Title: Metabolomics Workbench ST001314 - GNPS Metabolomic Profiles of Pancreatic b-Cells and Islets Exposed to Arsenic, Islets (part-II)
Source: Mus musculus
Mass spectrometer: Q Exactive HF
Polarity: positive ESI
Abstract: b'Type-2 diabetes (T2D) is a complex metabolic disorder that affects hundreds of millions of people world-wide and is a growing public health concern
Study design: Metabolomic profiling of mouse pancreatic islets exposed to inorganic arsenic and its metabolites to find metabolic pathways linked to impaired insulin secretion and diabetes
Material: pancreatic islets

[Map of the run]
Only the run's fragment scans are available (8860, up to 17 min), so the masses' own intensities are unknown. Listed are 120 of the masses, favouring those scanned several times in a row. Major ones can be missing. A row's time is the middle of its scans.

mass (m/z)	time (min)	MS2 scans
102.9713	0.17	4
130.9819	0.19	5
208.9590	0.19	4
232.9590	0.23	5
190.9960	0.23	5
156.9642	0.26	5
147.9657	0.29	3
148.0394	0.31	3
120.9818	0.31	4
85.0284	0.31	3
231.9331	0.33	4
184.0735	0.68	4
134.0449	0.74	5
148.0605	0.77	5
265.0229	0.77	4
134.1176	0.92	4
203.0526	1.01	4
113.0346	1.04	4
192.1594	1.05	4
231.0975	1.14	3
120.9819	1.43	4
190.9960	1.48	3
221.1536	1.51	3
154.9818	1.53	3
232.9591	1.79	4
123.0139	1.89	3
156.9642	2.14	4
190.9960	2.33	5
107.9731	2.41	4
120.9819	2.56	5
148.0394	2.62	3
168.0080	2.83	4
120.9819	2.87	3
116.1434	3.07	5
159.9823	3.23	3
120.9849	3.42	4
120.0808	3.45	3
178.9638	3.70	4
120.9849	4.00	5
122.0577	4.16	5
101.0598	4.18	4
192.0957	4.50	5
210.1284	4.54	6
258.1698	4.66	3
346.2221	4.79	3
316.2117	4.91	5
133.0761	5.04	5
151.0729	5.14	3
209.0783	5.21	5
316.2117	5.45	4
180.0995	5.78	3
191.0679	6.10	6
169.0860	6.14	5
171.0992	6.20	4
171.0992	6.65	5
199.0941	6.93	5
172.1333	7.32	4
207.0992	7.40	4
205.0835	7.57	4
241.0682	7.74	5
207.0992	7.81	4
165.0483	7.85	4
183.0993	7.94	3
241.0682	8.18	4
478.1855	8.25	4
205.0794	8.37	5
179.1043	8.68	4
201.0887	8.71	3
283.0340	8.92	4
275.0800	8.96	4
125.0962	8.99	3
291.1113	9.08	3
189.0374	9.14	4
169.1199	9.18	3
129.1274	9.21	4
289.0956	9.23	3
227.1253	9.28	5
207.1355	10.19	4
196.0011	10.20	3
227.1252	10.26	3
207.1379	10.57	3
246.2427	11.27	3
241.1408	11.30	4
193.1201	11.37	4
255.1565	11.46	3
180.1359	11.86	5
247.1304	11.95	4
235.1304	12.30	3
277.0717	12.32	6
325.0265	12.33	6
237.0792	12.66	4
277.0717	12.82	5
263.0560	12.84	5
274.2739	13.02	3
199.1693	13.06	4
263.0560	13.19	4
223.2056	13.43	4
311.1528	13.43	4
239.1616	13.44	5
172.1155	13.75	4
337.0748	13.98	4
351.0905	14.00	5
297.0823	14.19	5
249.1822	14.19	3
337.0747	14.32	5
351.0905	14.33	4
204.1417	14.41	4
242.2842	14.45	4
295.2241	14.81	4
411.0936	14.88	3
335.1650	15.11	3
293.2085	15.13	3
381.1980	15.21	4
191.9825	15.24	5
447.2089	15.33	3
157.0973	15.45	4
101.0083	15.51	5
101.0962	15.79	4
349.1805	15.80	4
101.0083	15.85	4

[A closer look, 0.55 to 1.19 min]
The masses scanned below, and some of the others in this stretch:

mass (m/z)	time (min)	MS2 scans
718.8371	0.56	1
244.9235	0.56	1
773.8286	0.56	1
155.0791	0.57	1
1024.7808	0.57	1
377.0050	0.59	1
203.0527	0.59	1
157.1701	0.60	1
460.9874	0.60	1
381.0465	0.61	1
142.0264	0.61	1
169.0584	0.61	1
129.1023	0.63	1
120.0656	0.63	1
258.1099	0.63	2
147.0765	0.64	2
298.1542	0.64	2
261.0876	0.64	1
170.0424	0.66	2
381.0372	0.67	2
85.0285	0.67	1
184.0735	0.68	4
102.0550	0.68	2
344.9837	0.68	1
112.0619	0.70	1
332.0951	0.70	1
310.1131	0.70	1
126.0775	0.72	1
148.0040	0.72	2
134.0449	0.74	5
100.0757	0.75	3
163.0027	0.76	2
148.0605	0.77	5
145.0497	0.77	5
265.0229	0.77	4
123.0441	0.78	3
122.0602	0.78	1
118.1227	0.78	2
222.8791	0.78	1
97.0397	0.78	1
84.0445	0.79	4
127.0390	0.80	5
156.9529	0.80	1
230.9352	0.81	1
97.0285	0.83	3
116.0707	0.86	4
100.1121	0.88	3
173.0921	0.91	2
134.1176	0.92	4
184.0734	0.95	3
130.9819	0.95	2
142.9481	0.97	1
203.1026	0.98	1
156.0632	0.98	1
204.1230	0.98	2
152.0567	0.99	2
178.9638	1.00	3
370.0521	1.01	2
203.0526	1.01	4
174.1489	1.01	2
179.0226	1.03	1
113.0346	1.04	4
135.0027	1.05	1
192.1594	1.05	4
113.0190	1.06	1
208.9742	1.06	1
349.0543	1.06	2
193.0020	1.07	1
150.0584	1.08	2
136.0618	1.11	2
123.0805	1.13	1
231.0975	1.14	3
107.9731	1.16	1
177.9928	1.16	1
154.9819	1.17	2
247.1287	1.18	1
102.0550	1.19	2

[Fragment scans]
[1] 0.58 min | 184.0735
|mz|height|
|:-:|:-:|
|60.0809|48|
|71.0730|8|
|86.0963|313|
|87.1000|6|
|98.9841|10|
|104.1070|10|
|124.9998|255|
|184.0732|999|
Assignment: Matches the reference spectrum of Phosphocholine. Formula C5H15NO4P, ion [M]+, structure C[N+](C)(C)CCOP(=O)(O)O. (Organic nitrogen compounds / Organonitrogen compounds).
Assigned peaks:
- 184.0732: C5H15NO4P+ (precursor)
- 124.9998: C2H6O4P+
- 104.1070: C5H14NO+ choline
- 98.9841: H4O4P+
- 86.0963: C5H12N+
- 60.0809: C3H10N+ protonated trimethylamine

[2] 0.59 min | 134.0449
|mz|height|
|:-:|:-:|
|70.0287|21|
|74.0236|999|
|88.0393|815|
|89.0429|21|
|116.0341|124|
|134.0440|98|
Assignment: [M+H]+ of C4H7NO4: Aspartic acid, NC(CC(=O)O)C(=O)O. Class: Carboxylic acids and derivatives.
Assigned peaks:
- 134.0440: C4H8NO4+ (precursor)
- 116.0341: C4H6NO3+
- 88.0393: C3H6NO2+
- 74.0236: C2H4NO2+
Ranked candidates for C4H7NO4 [M+H]+:
- Aspartic acid, NC(CC(=O)O)C(=O)O, p=97%
- not listed, p=3%

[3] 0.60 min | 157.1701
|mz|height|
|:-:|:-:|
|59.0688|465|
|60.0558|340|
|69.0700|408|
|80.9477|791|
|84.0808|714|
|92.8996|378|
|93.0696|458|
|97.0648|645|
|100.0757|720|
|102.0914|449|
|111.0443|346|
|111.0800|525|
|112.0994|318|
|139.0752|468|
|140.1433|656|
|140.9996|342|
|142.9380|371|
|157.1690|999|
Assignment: The ion is C9H21N2+. A better scan would help confirm this.

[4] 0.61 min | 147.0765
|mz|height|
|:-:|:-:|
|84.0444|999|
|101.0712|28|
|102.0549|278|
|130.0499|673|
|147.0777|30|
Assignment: [M+H]+ of C5H10N2O3: Glutamine, NC(=O)CCC(N)C(=O)O. Class: Carboxylic acids and derivatives.
Assigned peaks:
- 147.0777: C5H11N2O3+ (precursor)
- 130.0499: C5H8NO3+
- 102.0549: C4H8NO2+
- 84.0444: C4H6NO+
Ranked candidates for C5H10N2O3 [M+H]+:
- Glutamine, NC(=O)CCC(N)C(=O)O, p=91%
- not listed, p=9%

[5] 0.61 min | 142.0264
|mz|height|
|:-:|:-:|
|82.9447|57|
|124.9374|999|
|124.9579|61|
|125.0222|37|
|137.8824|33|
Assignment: Best ion formula, uncertain: C2H9NO4P+. Some main peaks are unassigned, so the spectrum may be mixed.

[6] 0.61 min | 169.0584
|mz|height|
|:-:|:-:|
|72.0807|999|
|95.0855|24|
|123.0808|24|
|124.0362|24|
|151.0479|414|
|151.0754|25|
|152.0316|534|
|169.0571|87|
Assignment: Comes out with scan 4, and the two masses fit one molecule, C5H10N2O3, as [M+H]+ there and [M+Na]+ here. Tentatively Glutamine, NC(=O)CCC(N)C(=O)O (C5H10N2O3, [M+Na]+). Class: Carboxylic acids and derivatives.
Assigned peaks:
- 169.0571: C5H10N2NaO3+ (precursor)
- 152.0316: C5H7NNaO3+
- 151.0479: C5H8N2NaO2+
- 72.0807: C4H10N+
Ranked candidates for C5H10N2O3 [M+Na]+:
- Glutamine, NC(=O)CCC(N)C(=O)O, p=68%
- Isoglutamine, NC(=O)C(N)CCC(=O)O, p=4%
- not listed, p=28%

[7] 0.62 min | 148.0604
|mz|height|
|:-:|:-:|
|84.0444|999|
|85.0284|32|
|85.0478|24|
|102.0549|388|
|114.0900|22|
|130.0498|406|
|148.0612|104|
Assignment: The ion is C5H10NO4+. Class: Carboxylic acids and derivatives. Possibly formed in the source.
Assigned peaks:
- 148.0612: C5H10NO4+ (precursor)
- 130.0498: C5H8NO3+
- 102.0549: C4H8NO2+
- 84.0444: C4H6NO+

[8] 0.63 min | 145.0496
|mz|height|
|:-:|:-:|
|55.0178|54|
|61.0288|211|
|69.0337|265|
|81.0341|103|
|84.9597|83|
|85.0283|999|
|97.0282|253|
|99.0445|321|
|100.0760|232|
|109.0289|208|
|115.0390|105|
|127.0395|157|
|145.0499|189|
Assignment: The ion is C6H9O4+.
Assigned peaks:
- 145.0499: C6H9O4+ (precursor)
- 127.0395: C6H7O3+
- 115.0390: C5H7O3+
- 109.0289: C6H5O2+
- 99.0445: C5H7O2+
- 97.0282: C5H5O2+
- 85.0283: C4H5O2+
- 81.0341: C5H5O+
- 69.0337: C4H5O+
- 61.0288: C2H5O2+
- 55.0178: C3H3O+

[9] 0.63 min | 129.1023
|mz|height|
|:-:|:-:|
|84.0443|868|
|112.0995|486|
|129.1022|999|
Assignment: C6H13N2O+; most likely C6H12N2O as [M+H]+. No structure assigned.
Assigned peaks:
- 129.1022: C6H13N2O+ (precursor)
- 84.0443: C4H6NO+

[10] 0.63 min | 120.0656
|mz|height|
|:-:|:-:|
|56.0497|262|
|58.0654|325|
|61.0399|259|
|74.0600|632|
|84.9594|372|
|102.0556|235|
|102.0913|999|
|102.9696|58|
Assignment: [M+H]+ of C4H9NO3, probably threonine, CC(O)C(N)C(=O)O.

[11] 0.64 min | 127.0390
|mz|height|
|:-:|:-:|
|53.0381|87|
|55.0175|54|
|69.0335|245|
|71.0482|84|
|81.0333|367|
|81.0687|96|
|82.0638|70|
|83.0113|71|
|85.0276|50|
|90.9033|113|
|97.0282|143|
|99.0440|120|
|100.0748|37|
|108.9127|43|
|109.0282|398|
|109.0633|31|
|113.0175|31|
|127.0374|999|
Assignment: The ion is C6H7O3+.
Assigned peaks:
- 127.0374: C6H7O3+ (precursor)
- 109.0282: C6H5O2+
- 99.0440: C5H7O2+
- 97.0282: C5H5O2+
- 85.0276: C4H5O2+
- 81.0333: C5H5O+
- 71.0482: C4H7O+
- 69.0335: C4H5O+
- 55.0175: C3H3O+
- 53.0381: C4H5+

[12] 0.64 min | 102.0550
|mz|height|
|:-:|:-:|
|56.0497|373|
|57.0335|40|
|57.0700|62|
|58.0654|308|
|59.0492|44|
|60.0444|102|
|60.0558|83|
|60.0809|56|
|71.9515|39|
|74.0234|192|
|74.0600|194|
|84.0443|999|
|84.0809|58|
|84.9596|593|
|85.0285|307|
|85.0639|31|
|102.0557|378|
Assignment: Elutes with scan 10, and together they fit one molecule, C4H9NO3, as [M+H]+ there and [M+H-H2O]+ here. That would make the ion C4H8NO2+.
Assigned peaks:
- 102.0557: C4H8NO2+ (precursor)
- 85.0285: C4H5O2+
- 84.0443: C4H6NO+
- 74.0600: C3H8NO+
- 74.0234: C2H4NO2+
- 60.0444: C2H6NO+
- 59.0492: C3H7O+
- 58.0654: C3H8N+
- 56.0497: C3H6N+

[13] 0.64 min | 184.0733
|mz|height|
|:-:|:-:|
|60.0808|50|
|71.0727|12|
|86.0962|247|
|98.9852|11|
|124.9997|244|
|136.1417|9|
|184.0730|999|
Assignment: The ion is C7H15KNO2+. Another ion of the same compound would help confirm this.
Assigned peaks:
- 184.0730: C7H15KNO2+ (precursor)
- 124.9997: C4H6KO2+
- 98.9852: C2H4KO2+
- 86.0962: C5H12N+
- 60.0808: C3H10N+

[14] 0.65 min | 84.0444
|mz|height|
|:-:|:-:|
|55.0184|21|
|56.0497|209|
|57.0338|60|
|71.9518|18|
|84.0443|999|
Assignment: The ion is C4H6NO+. Possibly formed in the source.
Assigned peaks:
- 84.0443: C4H6NO+ (precursor)
- 57.0338: C3H5O+
- 56.0497: C3H6N+
- 55.0184: C3H3O+

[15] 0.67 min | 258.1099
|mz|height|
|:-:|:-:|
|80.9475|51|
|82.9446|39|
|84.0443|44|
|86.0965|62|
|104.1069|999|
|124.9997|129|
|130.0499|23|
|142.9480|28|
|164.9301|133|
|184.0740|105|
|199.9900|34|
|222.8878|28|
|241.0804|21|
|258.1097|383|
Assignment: Glycero-3-phosphocholine, C8H20NO6P, [M+H]+, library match (level 2). SMILES C[N+](C)(C)CCOP(=O)([O-])OCC(O)CO. Belongs to Lipids and lipid-like molecules / Glycerophospholipids.
Assigned peaks:
- 258.1097: C8H21NO6P+ (precursor)
- 184.0740: C5H15NO4P+
- 124.9997: C2H6O4P+
- 104.1069: C5H14NO+
- 86.0965: C5H12N+

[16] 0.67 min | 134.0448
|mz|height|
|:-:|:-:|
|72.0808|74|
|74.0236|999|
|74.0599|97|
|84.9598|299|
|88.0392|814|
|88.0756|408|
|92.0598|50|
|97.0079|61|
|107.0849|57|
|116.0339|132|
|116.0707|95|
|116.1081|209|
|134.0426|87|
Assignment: [M+H]+ of C4H7NO4: Aspartic acid, NC(CC(=O)O)C(=O)O. Class: Carboxylic acids and derivatives.
Assigned peaks:
- 116.0339: C4H6NO3+
- 88.0392: C3H6NO2+
- 74.0236: C2H4NO2+
Ranked candidates for C4H7NO4 [M+H]+:
- Aspartic acid, NC(CC(=O)O)C(=O)O, p=94%
- not listed, p=6%

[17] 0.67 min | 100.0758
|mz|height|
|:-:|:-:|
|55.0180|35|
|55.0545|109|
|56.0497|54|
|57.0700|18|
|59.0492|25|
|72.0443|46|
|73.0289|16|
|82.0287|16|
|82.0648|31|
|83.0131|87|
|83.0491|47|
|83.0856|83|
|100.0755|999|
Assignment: The ion is C5H10NO+.
Assigned peaks:
- 100.0755: C5H10NO+ (precursor)
- 83.0491: C5H7O+
- 82.0648: C5H8N+
- 72.0443: C3H6NO+
- 59.0492: C3H7O+
- 57.0700: C4H9+
- 56.0497: C3H6N+
- 55.0545: C4H7+
- 55.0180: C3H3O+

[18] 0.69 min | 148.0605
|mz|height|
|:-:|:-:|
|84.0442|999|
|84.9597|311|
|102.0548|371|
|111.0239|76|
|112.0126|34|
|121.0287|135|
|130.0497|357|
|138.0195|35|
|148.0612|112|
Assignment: The ion is C5H10NO4+. Class: Carboxylic acids and derivatives. Possibly formed in the source.
Assigned peaks:
- 148.0612: C5H10NO4+ (precursor)
- 130.0497: C5H8NO3+
- 102.0548: C4H8NO2+
- 84.0442: C4H6NO+

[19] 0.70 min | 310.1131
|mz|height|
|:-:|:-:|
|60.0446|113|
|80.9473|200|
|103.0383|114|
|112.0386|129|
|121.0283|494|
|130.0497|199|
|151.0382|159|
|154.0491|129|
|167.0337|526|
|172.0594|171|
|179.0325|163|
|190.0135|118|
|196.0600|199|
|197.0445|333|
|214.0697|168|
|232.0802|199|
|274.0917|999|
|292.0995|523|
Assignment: N-acetylneuraminate, C11H19NO9, [M+H]+, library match (level 2). SMILES CC(=O)NC1C(O)CC(O)(C(=O)O)OC1C(O)C(O)CO The spectrum does not separate it from Aceneuramic acid (CC(=O)NC(C(O)CC(=O)C(=O)O)C(O)C(O)C(O)CO). Compound class: Organic oxygen compounds / Organooxygen compounds.
Assigned peaks:
- 274.0917: C11H16NO7+
- 197.0445: C9H9O5+
- 196.0600: C9H10NO4+
- 172.0594: C7H10NO4+
- 167.0337: C8H7O4+
- 154.0491: C7H8NO3+
- 151.0382: C8H7O3+
- 130.0497: C5H8NO3+
- 121.0283: C7H5O2+
- 112.0386: C5H6NO2+
- 103.0383: C4H7O3+
- 60.0446: C2H6NO+

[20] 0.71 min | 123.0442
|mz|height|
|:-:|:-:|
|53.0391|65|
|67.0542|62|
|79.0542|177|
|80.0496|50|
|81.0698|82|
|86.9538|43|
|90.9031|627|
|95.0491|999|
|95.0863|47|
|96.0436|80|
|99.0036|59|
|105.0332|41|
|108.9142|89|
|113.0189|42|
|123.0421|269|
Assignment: C7H7O2+; most likely C7H6O2 as [M+H]+. No structure assigned.
Assigned peaks:
- 105.0332: C7H5O+
- 95.0491: C6H7O+
- 79.0542: C6H7+
- 67.0542: C5H7+
- 53.0391: C4H5+
Ranked candidates for C7H6O2 [M+H]+:
- 4-hydroxybenzaldehyde, O=Cc1ccc(O)cc1, p=12%
- 3-Hydroxybenzaldehyde, O=Cc1cccc(O)c1, p=8%
- 2-Hydroxybenzaldehyde, O=Cc1ccccc1O, p=4%
- not listed, p=76%

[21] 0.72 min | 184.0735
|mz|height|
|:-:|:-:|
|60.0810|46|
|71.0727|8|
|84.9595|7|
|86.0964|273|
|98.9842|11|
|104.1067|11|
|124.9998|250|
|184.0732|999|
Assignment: Level 2: Phosphocholine | C5H15NO4P | [M]+ | OP(=O)(O)OCC[N+](C)(C)C. Class: Organic nitrogen compounds / Organonitrogen compounds.
Assigned peaks:
- 184.0732: C5H15NO4P+ (precursor)
- 124.9998: C2H6O4P+
- 104.1067: C5H14NO+ choline
- 98.9842: H4O4P+
- 86.0964: C5H12N+
- 60.0810: C3H10N+ protonated trimethylamine

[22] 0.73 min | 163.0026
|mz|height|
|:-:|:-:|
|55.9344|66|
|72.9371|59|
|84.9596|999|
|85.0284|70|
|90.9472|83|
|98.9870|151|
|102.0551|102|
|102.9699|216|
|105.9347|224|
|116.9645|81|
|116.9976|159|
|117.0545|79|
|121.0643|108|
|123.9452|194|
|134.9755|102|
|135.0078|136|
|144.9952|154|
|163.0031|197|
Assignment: Reads as inorganic or metal-containing ion.

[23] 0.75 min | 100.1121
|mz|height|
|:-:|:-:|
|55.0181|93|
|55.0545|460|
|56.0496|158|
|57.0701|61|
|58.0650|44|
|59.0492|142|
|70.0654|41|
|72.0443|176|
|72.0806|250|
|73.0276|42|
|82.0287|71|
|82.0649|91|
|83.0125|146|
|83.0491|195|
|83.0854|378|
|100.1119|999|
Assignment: C6H14N+; most likely C6H13N as [M+H]+. No structure assigned. Class: Organonitrogen compounds.
Assigned peaks:
- 100.1119: C6H14N+ (precursor)
- 83.0854: C6H11+
- 72.0806: C4H10N+
- 70.0654: C4H8N+
- 58.0650: C3H8N+
- 57.0701: C4H9+
- 56.0496: C3H6N+
- 55.0545: C4H7+
Ranked candidates for C6H13N [M+H]+:
- Cyclohexylamine, NC1CCCCC1, p=40%
- not listed, p=60%

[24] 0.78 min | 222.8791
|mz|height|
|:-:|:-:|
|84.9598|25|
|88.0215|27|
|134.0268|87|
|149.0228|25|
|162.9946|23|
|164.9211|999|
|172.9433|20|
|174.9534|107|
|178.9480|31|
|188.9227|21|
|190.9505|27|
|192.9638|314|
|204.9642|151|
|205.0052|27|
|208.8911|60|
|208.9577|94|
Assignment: Reads as inorganic or metal-containing ion.

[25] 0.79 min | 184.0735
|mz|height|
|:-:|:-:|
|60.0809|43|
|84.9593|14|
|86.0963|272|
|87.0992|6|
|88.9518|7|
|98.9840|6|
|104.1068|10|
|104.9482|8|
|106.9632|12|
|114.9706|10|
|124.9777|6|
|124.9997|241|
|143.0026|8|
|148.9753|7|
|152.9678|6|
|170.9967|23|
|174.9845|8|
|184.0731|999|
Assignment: [M+H]+, C5H14NO4P, C[N+](C)(C)CCOP(=O)([O-])O, Phosphocholine [level 2] Stereochemistry is not determined. Compound class: Organic nitrogen compounds > Organonitrogen compounds.
Assigned peaks:
- 184.0731: C5H15NO4P+ (precursor)
- 124.9997: C2H6O4P+
- 104.1068: C5H14NO+ choline
- 98.9840: H4O4P+
- 86.0963: C5H12N+
- 60.0809: C3H10N+ protonated trimethylamine

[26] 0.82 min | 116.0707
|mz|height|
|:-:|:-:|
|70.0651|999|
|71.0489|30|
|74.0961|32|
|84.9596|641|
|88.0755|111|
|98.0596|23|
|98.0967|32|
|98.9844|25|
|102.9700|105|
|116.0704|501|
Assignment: The ion is C5H10NO2+. Possibly formed in the source.
Assigned peaks:
- 116.0704: C5H10NO2+ (precursor)
- 88.0755: C4H10NO+
- 70.0651: C4H8N+

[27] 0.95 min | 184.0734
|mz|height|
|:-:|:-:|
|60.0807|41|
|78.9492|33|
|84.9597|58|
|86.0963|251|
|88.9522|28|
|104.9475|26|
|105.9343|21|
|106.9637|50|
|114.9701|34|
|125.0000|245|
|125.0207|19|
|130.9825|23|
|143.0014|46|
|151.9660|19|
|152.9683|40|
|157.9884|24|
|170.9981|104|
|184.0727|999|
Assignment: The ion is C5H15NO4P+. Class: Organonitrogen compounds.
Assigned peaks:
- 184.0727: C5H15NO4P+ (precursor)
- 125.0000: C2H6O4P+
- 86.0963: C5H12N+
- 60.0807: C3H10N+

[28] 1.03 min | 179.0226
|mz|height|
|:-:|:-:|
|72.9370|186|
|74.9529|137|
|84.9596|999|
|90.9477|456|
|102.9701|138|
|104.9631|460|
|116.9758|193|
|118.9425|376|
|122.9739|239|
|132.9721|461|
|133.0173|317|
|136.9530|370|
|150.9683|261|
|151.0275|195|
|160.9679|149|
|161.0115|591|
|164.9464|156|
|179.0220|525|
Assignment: Reads as inorganic or metal-containing ion.

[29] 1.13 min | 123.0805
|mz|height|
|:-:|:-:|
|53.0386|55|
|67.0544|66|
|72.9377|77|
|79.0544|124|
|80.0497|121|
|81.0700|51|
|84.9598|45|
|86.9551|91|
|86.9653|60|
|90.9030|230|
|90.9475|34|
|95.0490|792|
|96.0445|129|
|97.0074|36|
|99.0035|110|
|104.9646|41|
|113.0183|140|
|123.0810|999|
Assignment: C8H11O+; most likely C8H10O as [M+H]+. No structure assigned.
Assigned peaks:
- 123.0810: C8H11O+ (precursor)
- 95.0490: C6H7O+
- 81.0700: C6H9+
- 79.0544: C6H7+
- 67.0544: C5H7+
- 53.0386: C4H5+
Ranked candidates for C8H10O [M+H]+:
- 4-Ethylphenol, CCc1ccc(O)cc1, p=24%
- 2-Ethylphenol, CCc1ccccc1O, p=15%
- Ethyl phenyl ether, CCOc1ccccc1, p=8%
- 3-Ethylphenol, CCc1cccc(O)c1, p=8%
- not listed, p=45%

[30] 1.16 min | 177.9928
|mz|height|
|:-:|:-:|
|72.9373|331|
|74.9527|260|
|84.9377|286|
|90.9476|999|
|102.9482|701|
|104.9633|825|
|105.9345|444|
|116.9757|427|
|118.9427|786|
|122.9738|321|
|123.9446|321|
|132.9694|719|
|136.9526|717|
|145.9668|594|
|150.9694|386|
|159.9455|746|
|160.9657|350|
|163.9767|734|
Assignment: Reads as inorganic or metal-containing ion.

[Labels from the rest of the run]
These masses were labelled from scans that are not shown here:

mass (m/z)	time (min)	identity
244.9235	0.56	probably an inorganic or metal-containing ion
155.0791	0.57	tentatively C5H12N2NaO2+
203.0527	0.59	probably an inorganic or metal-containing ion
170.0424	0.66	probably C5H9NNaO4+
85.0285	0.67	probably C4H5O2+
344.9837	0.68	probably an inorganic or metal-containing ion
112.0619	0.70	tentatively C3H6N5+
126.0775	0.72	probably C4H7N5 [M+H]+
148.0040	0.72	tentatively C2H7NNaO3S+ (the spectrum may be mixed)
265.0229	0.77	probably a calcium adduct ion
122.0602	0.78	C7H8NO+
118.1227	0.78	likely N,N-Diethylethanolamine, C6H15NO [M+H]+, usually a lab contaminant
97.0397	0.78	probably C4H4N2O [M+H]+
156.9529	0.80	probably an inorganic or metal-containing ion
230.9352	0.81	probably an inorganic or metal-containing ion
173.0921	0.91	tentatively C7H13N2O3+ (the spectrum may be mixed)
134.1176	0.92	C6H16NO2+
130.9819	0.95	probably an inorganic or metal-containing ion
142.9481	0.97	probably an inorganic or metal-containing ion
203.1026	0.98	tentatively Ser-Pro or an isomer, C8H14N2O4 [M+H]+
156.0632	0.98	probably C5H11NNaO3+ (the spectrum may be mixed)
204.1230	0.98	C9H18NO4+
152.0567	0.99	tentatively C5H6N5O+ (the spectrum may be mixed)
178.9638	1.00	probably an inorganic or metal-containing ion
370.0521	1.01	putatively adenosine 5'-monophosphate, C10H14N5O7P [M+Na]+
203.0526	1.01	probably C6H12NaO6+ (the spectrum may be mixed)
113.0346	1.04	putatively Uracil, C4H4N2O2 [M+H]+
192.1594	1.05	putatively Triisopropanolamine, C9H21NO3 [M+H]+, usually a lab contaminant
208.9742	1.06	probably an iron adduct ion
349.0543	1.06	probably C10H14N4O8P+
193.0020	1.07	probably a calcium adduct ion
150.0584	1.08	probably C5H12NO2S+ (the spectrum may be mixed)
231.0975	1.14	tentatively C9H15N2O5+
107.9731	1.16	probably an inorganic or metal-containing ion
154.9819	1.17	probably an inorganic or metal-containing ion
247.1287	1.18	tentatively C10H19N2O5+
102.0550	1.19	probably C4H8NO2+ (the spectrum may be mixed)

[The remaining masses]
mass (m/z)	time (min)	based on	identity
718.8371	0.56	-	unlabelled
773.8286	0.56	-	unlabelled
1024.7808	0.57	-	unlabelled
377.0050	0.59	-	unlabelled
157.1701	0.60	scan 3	probably C9H21N2+
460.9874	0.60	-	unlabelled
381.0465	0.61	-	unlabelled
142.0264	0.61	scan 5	tentatively C2H9NO4P+ (the spectrum may be mixed)
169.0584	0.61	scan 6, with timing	probably [M+Na]+ of the molecule that gives 147.0765 (Glutamine)
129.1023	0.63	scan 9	probably C6H12N2O [M+H]+
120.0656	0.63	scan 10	likely threonine, C4H9NO3 [M+H]+
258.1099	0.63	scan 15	putatively Glycero-3-phosphocholine, C8H20NO6P [M+H]+
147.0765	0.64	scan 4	Glutamine, C5H10N2O3 [M+H]+
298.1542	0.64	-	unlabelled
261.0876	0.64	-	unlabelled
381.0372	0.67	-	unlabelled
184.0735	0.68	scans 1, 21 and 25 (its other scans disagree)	putatively Phosphocholine, C5H15NO4P [M]+
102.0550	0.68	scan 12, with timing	probably [M+H-H2O]+ of the molecule that gives 120.0656 (likely threonine)
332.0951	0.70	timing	probably [M+Na]+ of the molecule that gives 310.1131 (putatively N-acetylneuraminate or an isomer)
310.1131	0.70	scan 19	putatively N-acetylneuraminate or an isomer, C11H19NO9 [M+H]+
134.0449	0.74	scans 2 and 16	Aspartic acid, C4H7NO4 [M+H]+
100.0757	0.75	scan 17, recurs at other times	C5H10NO+ (perhaps background, or a peak's tail)
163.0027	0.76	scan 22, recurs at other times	probably an inorganic or metal-containing ion (perhaps background, or a peak's tail)
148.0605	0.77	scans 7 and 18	C5H10NO4+
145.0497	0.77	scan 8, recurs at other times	C6H9O4+ (perhaps background, or a peak's tail)
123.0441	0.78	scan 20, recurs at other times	probably C7H6O2 [M+H]+ (perhaps background, or a peak's tail)
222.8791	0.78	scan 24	probably an inorganic or metal-containing ion
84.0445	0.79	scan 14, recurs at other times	C4H6NO+ (perhaps background, or a peak's tail)
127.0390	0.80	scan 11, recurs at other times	C6H7O3+ (perhaps background, or a peak's tail)
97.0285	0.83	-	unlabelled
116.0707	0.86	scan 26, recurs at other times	C5H10NO2+ (perhaps background, or a peak's tail)
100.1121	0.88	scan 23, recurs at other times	probably C6H13N [M+H]+ (perhaps background, or a peak's tail)
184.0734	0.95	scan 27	C5H15NO4P+
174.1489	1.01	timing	probably [M+H-H2O]+ of the molecule that gives 192.1594 (putatively Triisopropanolamine), usually a lab contaminant
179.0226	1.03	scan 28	probably an inorganic or metal-containing ion
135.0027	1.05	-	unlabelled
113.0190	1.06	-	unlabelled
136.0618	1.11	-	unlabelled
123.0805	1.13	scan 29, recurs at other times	probably C8H10O [M+H]+ (perhaps background, or a peak's tail)
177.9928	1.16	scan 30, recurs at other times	probably an inorganic or metal-containing ion (perhaps background, or a peak's tail)

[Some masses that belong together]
- At 0.63 min, 2 masses probably come from one molecule, likely threonine (C4H9NO3): 120.0656 [M+H]+ and 102.0550 [M+H-H2O]+.
- At 0.64 min, 2 masses probably come from one molecule, Glutamine (C5H10N2O3): 147.0765 [M+H]+ and 169.0584 [M+Na]+.
- At 0.70 min, 2 masses probably come from one molecule, putatively N-acetylneuraminate or an isomer (C11H19NO9): 310.1131 [M+H]+ and 332.0951 [M+Na]+.
- At 1.05 min, 2 masses probably come from one molecule, putatively Triisopropanolamine (C9H21NO3), usually a lab contaminant: 192.1594 [M+H]+ and 174.1489 [M+H-H2O]+.